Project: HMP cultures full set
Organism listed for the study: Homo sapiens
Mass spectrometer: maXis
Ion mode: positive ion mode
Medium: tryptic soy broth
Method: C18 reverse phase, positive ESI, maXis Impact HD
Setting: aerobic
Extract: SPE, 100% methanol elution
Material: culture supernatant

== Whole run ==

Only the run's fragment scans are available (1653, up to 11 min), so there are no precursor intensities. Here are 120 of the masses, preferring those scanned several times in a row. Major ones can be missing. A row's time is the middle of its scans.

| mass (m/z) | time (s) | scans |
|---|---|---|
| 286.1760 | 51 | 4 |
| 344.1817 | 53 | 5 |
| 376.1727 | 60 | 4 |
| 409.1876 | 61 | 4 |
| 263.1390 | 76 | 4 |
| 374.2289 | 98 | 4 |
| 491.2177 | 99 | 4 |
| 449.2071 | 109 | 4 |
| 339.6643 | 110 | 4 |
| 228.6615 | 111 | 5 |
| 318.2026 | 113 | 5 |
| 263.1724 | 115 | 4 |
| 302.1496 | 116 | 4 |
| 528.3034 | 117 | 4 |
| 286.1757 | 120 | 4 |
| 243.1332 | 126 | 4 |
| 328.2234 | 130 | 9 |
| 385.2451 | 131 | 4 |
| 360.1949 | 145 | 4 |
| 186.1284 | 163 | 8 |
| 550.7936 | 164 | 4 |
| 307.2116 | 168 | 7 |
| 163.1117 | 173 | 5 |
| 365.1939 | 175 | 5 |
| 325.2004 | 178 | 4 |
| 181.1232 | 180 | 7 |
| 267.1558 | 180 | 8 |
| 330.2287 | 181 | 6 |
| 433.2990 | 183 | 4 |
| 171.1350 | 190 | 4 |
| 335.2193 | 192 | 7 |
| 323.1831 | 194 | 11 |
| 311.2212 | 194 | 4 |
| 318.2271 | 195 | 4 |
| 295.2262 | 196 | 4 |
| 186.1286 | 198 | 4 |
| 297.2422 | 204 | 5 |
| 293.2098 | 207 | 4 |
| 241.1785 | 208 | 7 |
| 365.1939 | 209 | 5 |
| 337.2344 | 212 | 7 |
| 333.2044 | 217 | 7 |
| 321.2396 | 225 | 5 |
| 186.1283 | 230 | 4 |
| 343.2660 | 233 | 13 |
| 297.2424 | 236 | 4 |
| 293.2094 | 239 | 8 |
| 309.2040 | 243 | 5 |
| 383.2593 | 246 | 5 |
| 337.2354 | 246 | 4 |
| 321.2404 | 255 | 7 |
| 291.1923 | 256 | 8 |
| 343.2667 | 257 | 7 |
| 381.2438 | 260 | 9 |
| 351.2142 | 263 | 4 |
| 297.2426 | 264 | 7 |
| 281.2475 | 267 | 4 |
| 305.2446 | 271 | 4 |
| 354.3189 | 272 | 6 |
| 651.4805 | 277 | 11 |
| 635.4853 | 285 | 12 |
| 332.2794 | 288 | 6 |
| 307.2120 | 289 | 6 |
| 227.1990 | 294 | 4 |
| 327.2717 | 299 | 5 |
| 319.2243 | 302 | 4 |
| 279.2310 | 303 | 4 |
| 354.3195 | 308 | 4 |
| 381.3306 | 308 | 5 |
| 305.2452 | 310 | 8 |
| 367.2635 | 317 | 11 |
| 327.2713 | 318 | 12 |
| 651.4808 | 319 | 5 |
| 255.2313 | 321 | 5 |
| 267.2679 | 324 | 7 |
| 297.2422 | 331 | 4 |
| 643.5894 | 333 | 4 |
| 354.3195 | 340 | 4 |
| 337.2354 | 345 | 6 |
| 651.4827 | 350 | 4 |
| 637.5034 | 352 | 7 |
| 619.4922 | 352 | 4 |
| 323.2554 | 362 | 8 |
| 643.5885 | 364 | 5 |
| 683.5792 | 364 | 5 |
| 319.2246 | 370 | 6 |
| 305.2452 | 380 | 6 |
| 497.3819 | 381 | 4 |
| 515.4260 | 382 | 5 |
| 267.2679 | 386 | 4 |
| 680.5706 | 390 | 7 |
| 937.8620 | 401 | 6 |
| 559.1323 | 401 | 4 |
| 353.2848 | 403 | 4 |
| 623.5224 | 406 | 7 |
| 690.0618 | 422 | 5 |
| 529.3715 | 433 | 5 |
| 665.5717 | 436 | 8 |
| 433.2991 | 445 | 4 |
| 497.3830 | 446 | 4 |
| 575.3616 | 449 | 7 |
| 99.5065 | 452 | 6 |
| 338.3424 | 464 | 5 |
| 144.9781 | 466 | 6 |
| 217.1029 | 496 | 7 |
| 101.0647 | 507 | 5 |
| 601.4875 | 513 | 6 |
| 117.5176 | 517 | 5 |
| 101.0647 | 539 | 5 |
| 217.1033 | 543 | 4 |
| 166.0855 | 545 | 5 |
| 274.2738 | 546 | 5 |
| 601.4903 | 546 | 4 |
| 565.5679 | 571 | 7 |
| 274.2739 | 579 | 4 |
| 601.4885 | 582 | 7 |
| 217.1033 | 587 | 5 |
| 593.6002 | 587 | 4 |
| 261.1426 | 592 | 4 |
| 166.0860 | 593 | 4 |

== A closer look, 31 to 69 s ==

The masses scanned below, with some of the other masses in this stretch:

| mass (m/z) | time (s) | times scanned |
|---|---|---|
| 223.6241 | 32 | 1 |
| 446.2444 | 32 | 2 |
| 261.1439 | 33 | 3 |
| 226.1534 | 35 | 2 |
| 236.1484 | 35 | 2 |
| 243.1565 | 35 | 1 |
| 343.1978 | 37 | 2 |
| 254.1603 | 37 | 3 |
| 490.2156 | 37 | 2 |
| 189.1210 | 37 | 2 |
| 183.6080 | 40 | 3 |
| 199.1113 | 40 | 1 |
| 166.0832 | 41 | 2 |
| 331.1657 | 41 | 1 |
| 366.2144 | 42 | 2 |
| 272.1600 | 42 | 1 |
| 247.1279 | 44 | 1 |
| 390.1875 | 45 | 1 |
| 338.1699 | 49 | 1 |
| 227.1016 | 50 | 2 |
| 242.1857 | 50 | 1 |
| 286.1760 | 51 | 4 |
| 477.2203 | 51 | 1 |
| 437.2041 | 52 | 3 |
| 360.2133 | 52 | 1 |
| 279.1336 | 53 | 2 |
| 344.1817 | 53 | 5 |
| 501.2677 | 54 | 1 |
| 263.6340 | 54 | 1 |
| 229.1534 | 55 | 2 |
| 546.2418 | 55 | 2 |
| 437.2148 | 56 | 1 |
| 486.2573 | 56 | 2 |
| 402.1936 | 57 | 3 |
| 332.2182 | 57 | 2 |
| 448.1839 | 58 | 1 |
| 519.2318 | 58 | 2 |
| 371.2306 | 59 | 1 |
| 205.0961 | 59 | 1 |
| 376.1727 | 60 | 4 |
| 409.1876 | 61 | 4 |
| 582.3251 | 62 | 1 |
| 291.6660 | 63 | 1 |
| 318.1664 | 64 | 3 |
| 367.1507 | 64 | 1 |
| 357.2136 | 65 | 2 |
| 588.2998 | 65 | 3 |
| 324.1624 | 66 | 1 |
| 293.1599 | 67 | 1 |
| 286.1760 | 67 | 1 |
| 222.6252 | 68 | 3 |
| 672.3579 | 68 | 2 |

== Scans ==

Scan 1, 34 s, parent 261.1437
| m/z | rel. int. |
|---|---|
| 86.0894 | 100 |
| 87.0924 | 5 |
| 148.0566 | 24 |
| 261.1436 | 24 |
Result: Best ion formula, uncertain: C11H21N2O5+. This scan alone may not settle the call. Some main peaks are unassigned, so the spectrum may be mixed.

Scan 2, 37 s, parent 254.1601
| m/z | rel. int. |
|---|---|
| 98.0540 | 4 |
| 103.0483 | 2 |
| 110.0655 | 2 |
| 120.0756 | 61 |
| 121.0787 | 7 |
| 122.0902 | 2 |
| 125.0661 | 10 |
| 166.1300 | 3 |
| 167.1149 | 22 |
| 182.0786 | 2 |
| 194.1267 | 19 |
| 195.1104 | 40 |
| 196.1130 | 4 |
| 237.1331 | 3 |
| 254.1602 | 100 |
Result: Tentatively Verpacamide A, NC(N)=NCCCC1NC(=O)C2CCCN2C1=O or a related isomer (C11H19N5O2, [M+H]+). Confidence 0.55. Likely class: Carboxylic acids and derivatives.
Annotated peaks:
120.0756: C3H10N3O2+
167.1149: C7H13N5+•
194.1267: C10H16N3O+ loss of CH4N2O
195.1104: C8H13N5O+•
237.1331: C11H17N4O2+ loss of NH3
254.1602: C11H20N5O2+ precursor

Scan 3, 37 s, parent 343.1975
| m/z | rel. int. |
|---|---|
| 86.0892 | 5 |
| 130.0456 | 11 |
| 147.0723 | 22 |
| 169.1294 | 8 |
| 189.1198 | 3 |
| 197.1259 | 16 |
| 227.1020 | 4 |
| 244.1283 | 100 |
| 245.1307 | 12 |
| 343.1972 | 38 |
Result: Ion C15H27N4O5+, likely [M+H]+ of C15H26N4O5; structure open. This scan alone may not settle the call. Confidence 0.72.
Annotated peaks:
227.1020: C10H15N2O4+
244.1283: C10H18N3O4+ loss of C5H9NO
343.1972: C15H27N4O5+ precursor

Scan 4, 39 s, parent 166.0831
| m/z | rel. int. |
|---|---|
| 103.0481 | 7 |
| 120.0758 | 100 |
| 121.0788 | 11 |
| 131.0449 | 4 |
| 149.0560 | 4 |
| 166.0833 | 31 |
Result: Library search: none. Tentative formulas, best first: C4H12N3O4+ 0.76. The first would be C4H11N3O4 as [M+H]+. Under C4H12N3O4+: fragment formulas: 149.0560 C4H9N2O4+, 120.0758 C3H10N3O2+.

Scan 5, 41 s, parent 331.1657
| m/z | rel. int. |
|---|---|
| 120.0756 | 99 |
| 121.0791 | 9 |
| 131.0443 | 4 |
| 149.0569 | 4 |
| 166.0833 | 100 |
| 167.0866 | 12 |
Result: Best ion formula, uncertain: C18H23N2O4+. Another ion of the same compound would help confirm this. Some main peaks are unassigned, so the spectrum may be mixed.

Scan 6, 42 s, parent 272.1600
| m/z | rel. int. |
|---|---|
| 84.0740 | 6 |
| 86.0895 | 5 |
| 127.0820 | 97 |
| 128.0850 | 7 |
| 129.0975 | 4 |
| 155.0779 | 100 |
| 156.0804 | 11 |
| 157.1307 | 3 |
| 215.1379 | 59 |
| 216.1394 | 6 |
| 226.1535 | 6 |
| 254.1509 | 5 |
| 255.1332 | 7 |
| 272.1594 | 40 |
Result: Best ion formula, uncertain: C12H22N3O4+. Some main peaks are unassigned, so the spectrum may be mixed.

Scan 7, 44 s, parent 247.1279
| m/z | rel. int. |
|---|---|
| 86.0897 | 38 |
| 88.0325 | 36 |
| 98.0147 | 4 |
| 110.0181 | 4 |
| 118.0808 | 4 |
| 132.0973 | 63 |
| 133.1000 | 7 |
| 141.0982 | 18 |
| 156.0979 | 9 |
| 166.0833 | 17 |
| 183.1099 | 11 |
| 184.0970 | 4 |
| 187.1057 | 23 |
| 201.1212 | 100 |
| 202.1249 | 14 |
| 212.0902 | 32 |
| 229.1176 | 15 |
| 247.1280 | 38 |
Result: Ion C10H19N2O5+, likely [M+H]+ of C10H18N2O5; structure open. Confidence 0.85. Likely class: Carboxylic acids and derivatives.
Annotated peaks:
187.1057: C8H15N2O3+ loss of C2H4O2
201.1212: C9H17N2O3+ loss of CH2O2
212.0902: C10H14NO4+ loss of H2O + NH3
229.1176: C10H17N2O4+ loss of H2O
247.1280: C10H19N2O5+ precursor
Ranked candidates for C10H18N2O5 [M+H]+:
aspartylleucine, CC(C)CC(NC(=O)C(N)CC(=O)O)C(=O)O: 0.13
Asp-Ile, CCC(C)C(NC(=O)C(N)CC(=O)O)C(=O)O: 0.05
other: 0.82

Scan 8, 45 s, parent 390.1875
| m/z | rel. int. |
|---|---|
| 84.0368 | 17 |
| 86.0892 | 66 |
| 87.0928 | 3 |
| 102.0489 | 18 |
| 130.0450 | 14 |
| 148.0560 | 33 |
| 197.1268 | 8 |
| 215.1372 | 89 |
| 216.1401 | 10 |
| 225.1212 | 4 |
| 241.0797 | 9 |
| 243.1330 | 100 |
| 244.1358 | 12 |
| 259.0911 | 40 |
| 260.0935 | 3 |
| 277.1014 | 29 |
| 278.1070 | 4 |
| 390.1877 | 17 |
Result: Ion C16H28N3O8+, likely [M+H]+ of C16H27N3O8; structure open. This scan alone may not settle the call. Confidence 0.80.
Annotated peaks:
197.1268: C10H17N2O2+
215.1372: C10H19N2O3+
225.1212: C11H17N2O3+
241.0797: C10H13N2O5+
243.1330: C11H19N2O4+
259.0911: C10H15N2O6+
277.1014: C10H17N2O7+
390.1877: C16H28N3O8+ precursor
Ranked candidates for C16H27N3O8 [M+H]+:
Glu-Leu-Glu, CC(C)CC(NC(=O)C(N)CCC(=O)O)C(=O)NC(CCC(=O)O)C(=O)O: 0.15
other: 0.85

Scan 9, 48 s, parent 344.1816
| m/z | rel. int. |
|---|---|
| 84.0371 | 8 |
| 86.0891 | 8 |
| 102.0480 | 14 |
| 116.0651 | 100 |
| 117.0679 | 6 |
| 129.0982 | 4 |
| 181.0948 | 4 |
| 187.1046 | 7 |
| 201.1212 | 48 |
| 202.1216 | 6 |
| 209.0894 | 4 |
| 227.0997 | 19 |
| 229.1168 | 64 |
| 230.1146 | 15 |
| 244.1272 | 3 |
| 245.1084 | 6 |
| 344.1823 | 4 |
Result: Ion C15H26N3O6+, likely [M+H]+ of C15H25N3O6; structure open. Some main peaks are unassigned, so the spectrum may be mixed.

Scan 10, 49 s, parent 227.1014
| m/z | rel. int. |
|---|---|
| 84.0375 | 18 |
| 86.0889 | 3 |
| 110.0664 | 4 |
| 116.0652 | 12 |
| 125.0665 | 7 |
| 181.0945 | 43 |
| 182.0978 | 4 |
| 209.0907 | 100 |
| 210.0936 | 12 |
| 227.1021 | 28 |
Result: Ion C10H15N2O4+, likely [M+H]+ of C10H14N2O4; structure open. This scan alone may not settle the call. Confidence 0.77.
Annotated peaks:
209.0907: C10H13N2O3+ loss of H2O
227.1021: C10H15N2O4+ precursor
Ranked candidates for C10H14N2O4 [M+H]+:
PyroGlu-Pro, O=C1CCC(C(=O)N2CCCC2C(=O)O)N1: 0.11
other: 0.89

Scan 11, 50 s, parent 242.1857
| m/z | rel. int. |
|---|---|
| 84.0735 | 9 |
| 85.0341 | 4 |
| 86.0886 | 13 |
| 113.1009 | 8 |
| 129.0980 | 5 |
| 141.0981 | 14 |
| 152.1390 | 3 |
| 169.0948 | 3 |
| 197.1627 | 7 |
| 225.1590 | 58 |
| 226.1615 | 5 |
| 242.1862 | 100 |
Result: Best ion formula, uncertain: C12H24N3O2+. This scan alone may not settle the call. Confidence 0.81.
Annotated peaks:
197.1627: C11H21N2O+ loss of CH3NO
225.1590: C12H21N2O2+ loss of NH3
242.1862: C12H24N3O2+ precursor
Ranked candidates for C12H25N3O3 [M+H-H2O]+:
H-Lys-Leu-OH, CC(C)CC(NC(=O)C(N)CCCCN)C(=O)O: 0.16
other: 0.84

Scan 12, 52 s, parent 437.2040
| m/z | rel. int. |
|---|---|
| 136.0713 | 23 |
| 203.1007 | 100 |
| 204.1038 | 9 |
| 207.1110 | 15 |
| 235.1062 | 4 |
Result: Ion C20H29N4O7+, likely [M+H]+ of C20H28N4O7; structure open. Confidence 0.95. Likely class: Polypeptides.
Annotated peaks:
136.0713: C3H10N3O3+
203.1007: C8H15N2O4+
207.1110: C11H15N2O2+
235.1062: C12H15N2O3+
Ranked candidates for C20H28N4O7 [M+H]+:
CC(N)C(=O)NC(Cc1ccc(O)cc1)C(=O)N1CCCC1C(=O)NC(CO)C(=O)O (in silico): 0.21
other: 0.79

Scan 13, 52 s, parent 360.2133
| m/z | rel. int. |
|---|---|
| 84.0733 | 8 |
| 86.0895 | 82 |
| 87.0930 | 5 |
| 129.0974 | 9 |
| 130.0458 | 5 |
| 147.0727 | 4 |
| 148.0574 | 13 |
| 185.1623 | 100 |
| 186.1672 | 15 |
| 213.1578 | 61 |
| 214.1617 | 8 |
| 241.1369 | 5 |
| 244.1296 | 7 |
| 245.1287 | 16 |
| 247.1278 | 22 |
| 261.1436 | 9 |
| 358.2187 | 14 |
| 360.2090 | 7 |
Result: Best ion formula, uncertain: C16H30N3O6+. Some main peaks are unassigned, so the spectrum may be mixed.

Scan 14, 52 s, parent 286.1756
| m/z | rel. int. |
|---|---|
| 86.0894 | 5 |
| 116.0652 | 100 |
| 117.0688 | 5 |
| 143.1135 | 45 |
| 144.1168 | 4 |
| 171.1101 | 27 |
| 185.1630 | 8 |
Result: Ion C13H24N3O4+, likely [M+H]+ of C13H23N3O4; structure open. Some main peaks are unassigned, so the spectrum may be mixed.

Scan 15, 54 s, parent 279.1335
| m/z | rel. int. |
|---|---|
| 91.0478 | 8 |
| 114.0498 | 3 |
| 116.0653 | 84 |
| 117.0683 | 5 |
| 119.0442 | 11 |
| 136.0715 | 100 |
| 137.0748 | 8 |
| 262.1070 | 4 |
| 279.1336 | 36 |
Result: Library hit: tyrosyl-proline; C14H18N2O4; [M+H]+; NC(Cc1ccc(O)cc1)C(=O)N1CCCC1C(=O)O. Isomers are not excluded. Belongs to Organic acids and derivatives > Carboxylic acids and derivatives.
Annotated peaks:
119.0442: C3H7N2O3+
262.1070: C14H16NO4+ loss of NH3
279.1336: C14H19N2O4+ precursor

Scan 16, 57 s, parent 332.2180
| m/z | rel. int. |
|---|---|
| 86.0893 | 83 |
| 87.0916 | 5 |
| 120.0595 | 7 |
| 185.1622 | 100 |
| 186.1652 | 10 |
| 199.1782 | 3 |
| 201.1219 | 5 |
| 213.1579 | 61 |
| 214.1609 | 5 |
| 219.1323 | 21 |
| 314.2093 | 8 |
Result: Ion C15H30N3O5+, likely [M+H]+ of C15H29N3O5; structure open.

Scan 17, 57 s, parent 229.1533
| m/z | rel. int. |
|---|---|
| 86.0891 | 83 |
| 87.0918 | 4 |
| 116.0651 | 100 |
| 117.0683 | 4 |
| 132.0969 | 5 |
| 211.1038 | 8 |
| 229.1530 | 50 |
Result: Best ion formula, uncertain: C11H21N2O3+. This scan alone may not settle the call. Some main peaks are unassigned, so the spectrum may be mixed.

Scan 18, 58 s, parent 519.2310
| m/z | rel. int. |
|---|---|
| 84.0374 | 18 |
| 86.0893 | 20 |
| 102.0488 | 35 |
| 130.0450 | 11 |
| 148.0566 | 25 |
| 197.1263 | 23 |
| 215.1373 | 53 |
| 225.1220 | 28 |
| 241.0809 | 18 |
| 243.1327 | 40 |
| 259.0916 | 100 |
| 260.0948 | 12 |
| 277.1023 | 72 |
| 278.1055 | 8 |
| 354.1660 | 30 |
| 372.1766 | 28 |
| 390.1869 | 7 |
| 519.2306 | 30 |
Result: Ion C21H35N4O11+, likely [M+H]+ of C21H34N4O11; structure open. This scan alone may not settle the call. Confidence 0.77.
Annotated peaks:
197.1263: C10H17N2O2+
215.1373: C10H19N2O3+
225.1220: C11H17N2O3+
241.0809: C10H13N2O5+
243.1327: C11H19N2O4+
259.0916: C10H15N2O6+
277.1023: C10H17N2O7+
354.1660: C16H24N3O6+
372.1766: C16H26N3O7+
390.1869: C16H28N3O8+
519.2306: C21H35N4O11+ precursor
Ranked candidates for C21H34N4O11 [M+H]+:
CC(C)CC(NC(=O)C(N)CCC(=O)O)C(=O)NC(CCC(=O)O)C(=O)NC(CCC(=O)O)C(=O)O (in silico): 0.11
other: 0.89

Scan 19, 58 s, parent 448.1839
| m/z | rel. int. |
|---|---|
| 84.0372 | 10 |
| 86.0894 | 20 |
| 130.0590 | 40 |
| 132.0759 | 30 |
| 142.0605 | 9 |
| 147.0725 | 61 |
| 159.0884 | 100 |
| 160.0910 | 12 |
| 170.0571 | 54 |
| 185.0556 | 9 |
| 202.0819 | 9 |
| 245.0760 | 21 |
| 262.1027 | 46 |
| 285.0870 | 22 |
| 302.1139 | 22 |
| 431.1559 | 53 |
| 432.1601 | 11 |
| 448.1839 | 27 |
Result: Tentatively NC(=O)CCC(NC(=O)C(CC(=O)O)NC(=O)C(N)Cc1c[nH]c2ccccc12)C(=O)O or a related isomer (C20H25N5O7, [M+H]+). Confidence 0.69. Likely class: Polypeptides.
Annotated peaks:
132.0759: C4H10N3O2+
142.0605: C5H8N3O2+
185.0556: C7H9N2O4+
202.0819: C7H12N3O4+
245.0760: C9H13N2O6+
262.1027: C9H16N3O6+
285.0870: C15H13N2O4+
302.1139: C15H16N3O4+
431.1559: C20H23N4O7+ loss of NH3
448.1839: C20H26N5O7+ precursor

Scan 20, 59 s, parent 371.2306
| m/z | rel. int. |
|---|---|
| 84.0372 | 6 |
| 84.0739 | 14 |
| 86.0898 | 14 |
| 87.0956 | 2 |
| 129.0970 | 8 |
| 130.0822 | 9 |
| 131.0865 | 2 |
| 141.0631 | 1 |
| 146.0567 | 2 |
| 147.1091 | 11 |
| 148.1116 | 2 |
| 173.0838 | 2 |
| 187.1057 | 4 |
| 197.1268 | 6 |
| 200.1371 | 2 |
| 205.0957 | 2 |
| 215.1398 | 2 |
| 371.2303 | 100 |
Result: Best ion formula, uncertain: C17H31N4O5+. This scan alone may not settle the call.

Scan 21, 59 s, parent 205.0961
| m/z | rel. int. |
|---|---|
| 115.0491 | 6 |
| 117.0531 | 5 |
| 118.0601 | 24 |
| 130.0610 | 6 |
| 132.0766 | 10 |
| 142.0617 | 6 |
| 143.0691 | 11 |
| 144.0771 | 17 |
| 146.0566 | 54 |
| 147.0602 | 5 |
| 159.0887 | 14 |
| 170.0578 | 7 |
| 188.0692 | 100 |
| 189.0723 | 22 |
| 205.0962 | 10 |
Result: Level 2: Tryptophan | C11H12N2O2 | [M+H]+ | NC(Cc1c[nH]c2ccccc12)C(=O)O.
Annotated peaks:
115.0491: C4H7N2O2+ loss of C7H6
188.0692: C11H10NO2+ loss of NH3
205.0962: C11H13N2O2+ precursor

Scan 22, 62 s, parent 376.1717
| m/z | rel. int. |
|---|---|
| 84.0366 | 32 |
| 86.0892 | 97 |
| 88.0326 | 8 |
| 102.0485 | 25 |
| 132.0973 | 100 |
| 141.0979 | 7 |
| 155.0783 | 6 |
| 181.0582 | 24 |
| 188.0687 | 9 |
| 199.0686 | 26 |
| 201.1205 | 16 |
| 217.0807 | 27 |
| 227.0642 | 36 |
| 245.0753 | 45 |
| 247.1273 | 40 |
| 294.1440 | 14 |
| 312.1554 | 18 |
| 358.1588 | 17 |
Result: Ion C15H26N3O8+, likely [M+H]+ of C15H25N3O8; structure open.

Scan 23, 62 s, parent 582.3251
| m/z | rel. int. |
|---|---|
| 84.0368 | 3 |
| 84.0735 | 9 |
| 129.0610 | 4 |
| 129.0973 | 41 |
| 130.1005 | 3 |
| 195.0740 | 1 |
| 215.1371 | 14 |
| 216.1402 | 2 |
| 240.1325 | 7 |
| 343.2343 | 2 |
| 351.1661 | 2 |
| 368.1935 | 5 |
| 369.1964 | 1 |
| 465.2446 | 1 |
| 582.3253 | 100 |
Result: Ion C26H44N7O8+, likely [M+H]+ of C26H43N7O8; structure open.

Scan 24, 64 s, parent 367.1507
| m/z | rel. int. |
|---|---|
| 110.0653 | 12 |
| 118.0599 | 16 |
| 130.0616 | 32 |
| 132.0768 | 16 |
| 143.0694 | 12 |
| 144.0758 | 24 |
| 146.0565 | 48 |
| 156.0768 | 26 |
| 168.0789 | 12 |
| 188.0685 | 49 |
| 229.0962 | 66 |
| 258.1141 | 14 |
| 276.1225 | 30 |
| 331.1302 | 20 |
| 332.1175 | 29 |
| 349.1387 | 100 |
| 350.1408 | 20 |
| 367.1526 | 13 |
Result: Likely 1-beta-D-Glucopyranosyl-L-tryptophan, NC(Cc1cn(C2OC(CO)C(O)C(O)C2O)c2ccccc12)C(=O)O or a close isomer (C17H22N2O7, [M+H]+). Confidence 0.75.
Annotated peaks:
143.0694: C7H11O3+
168.0789: C9H12O3+•
229.0962: C13H13N2O2+
276.1225: C15H18NO4+ loss of C2H5NO3
331.1302: C17H19N2O5+ loss of 2 H2O
349.1387: C17H21N2O6+ loss of H2O
367.1526: C17H23N2O7+ precursor
Ranked candidates for C17H22N2O7 [M+H]+:
1-beta-D-Glucopyranosyl-L-tryptophan, NC(Cc1cn(C2OC(CO)C(O)C(O)C2O)c2ccccc12)C(=O)O: 0.19
Tryptophan 2-C-mannoside, NC(Cc1c(C2OC(CO)C(O)C(O)C2O)[nH]c2ccccc12)C(=O)O: 0.11
other: 0.70

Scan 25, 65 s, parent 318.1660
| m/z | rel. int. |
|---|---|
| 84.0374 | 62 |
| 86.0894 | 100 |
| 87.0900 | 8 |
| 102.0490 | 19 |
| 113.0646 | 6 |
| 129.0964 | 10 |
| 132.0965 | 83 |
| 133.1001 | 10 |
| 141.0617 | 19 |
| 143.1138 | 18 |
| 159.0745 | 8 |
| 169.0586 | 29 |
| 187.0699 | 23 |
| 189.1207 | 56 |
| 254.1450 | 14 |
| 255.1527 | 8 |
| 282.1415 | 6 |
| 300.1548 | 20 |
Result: Best ion formula, uncertain: C13H24N3O6+.

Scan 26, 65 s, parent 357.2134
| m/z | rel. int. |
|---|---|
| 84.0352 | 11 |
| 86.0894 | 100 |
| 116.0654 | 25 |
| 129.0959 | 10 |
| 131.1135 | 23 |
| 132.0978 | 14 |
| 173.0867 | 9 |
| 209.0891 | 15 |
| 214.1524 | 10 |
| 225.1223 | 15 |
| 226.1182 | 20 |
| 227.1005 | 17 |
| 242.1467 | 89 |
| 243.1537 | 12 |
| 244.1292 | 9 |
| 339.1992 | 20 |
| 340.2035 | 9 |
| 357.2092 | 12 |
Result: Best ion formula, uncertain: C16H29N4O5+. This scan alone may not settle the call. Some main peaks are unassigned, so the spectrum may be mixed.

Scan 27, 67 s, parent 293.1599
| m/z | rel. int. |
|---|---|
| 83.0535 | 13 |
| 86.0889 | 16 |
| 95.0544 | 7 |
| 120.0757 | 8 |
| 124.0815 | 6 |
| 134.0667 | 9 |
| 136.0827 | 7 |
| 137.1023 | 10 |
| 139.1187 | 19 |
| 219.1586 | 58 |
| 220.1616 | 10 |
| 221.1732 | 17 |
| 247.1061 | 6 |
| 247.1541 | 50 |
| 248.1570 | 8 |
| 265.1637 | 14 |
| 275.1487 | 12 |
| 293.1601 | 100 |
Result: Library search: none. Formula: undetermined. Losses from the precursor: H2O to 275.1487, CO to 265.1637, CH2O2 to 247.1541, C2H2O3 to 219.1586.

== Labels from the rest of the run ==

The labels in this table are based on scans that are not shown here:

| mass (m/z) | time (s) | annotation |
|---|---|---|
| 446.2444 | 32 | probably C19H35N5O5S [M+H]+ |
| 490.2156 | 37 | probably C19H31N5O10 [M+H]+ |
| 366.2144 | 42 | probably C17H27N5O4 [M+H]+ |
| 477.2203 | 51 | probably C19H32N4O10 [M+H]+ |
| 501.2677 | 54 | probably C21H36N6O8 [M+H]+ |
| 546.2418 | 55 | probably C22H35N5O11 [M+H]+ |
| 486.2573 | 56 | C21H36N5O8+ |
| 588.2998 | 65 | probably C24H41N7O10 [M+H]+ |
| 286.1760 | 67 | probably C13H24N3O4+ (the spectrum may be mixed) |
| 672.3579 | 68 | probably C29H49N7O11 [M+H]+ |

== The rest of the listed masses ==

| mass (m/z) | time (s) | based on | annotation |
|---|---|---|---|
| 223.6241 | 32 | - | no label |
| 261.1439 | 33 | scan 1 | tentatively C11H21N2O5+ (the spectrum may be mixed) |
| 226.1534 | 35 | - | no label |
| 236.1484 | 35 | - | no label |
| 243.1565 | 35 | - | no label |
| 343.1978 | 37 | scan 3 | probably C15H26N4O5 [M+H]+ |
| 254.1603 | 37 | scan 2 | tentatively Verpacamide A or an isomer, C11H19N5O2 [M+H]+ |
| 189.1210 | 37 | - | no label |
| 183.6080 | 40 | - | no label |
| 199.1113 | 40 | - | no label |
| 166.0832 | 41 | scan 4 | no label |
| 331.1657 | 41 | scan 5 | tentatively C18H23N2O4+ (the spectrum may be mixed) |
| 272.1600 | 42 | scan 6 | tentatively C12H22N3O4+ (the spectrum may be mixed) |
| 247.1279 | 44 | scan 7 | probably C10H18N2O5 [M+H]+ |
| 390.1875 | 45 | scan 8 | probably C16H27N3O8 [M+H]+ |
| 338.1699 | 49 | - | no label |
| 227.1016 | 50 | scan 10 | probably C10H14N2O4 [M+H]+ |
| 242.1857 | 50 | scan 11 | tentatively C12H24N3O2+ |
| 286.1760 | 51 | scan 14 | probably C13H23N3O4 [M+H]+ (the spectrum may be mixed) |
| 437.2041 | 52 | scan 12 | probably C20H28N4O7 [M+H]+ |
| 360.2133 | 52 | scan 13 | tentatively C16H30N3O6+ (the spectrum may be mixed) |
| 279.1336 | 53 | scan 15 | putatively tyrosyl-proline, C14H18N2O4 [M+H]+ |
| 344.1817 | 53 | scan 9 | probably C15H25N3O6 [M+H]+ (the spectrum may be mixed) |
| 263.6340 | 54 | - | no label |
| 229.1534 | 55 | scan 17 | tentatively C11H21N2O3+ (the spectrum may be mixed) |
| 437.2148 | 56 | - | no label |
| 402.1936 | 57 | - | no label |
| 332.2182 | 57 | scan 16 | probably C15H29N3O5 [M+H]+ |
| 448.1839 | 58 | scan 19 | tentatively NC(=O)CCC(NC(=O)C(CC(=O)O)NC(=O)C(N)Cc1c[nH]c2ccccc12)C(=O)O or an isomer, C20H25N5O7 [M+H]+ |
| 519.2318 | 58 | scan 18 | probably C21H34N4O11 [M+H]+ |
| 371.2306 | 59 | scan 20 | tentatively C17H31N4O5+ |
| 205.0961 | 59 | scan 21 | putatively Tryptophan, C11H12N2O2 [M+H]+ |
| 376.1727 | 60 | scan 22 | probably C15H25N3O8 [M+H]+ |
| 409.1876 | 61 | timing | probably [2M+H]+ of the molecule that gives 205.0961 (putatively Tryptophan) |
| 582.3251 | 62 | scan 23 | probably C26H43N7O8 [M+H]+ |
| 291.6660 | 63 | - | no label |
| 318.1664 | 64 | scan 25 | tentatively C13H24N3O6+ |
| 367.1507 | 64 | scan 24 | likely 1-beta-D-Glucopyranosyl-L-tryptophan or an isomer, C17H22N2O7 [M+H]+ |
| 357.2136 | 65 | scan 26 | tentatively C16H29N4O5+ (the spectrum may be mixed) |
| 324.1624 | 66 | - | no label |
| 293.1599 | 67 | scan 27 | no label |
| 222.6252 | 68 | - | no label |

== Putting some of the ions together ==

- At 59 s, 2 masses probably come from one molecule, putatively Tryptophan (C11H12N2O2): 205.0961 [M+H]+ and 409.1876 [2M+H]+.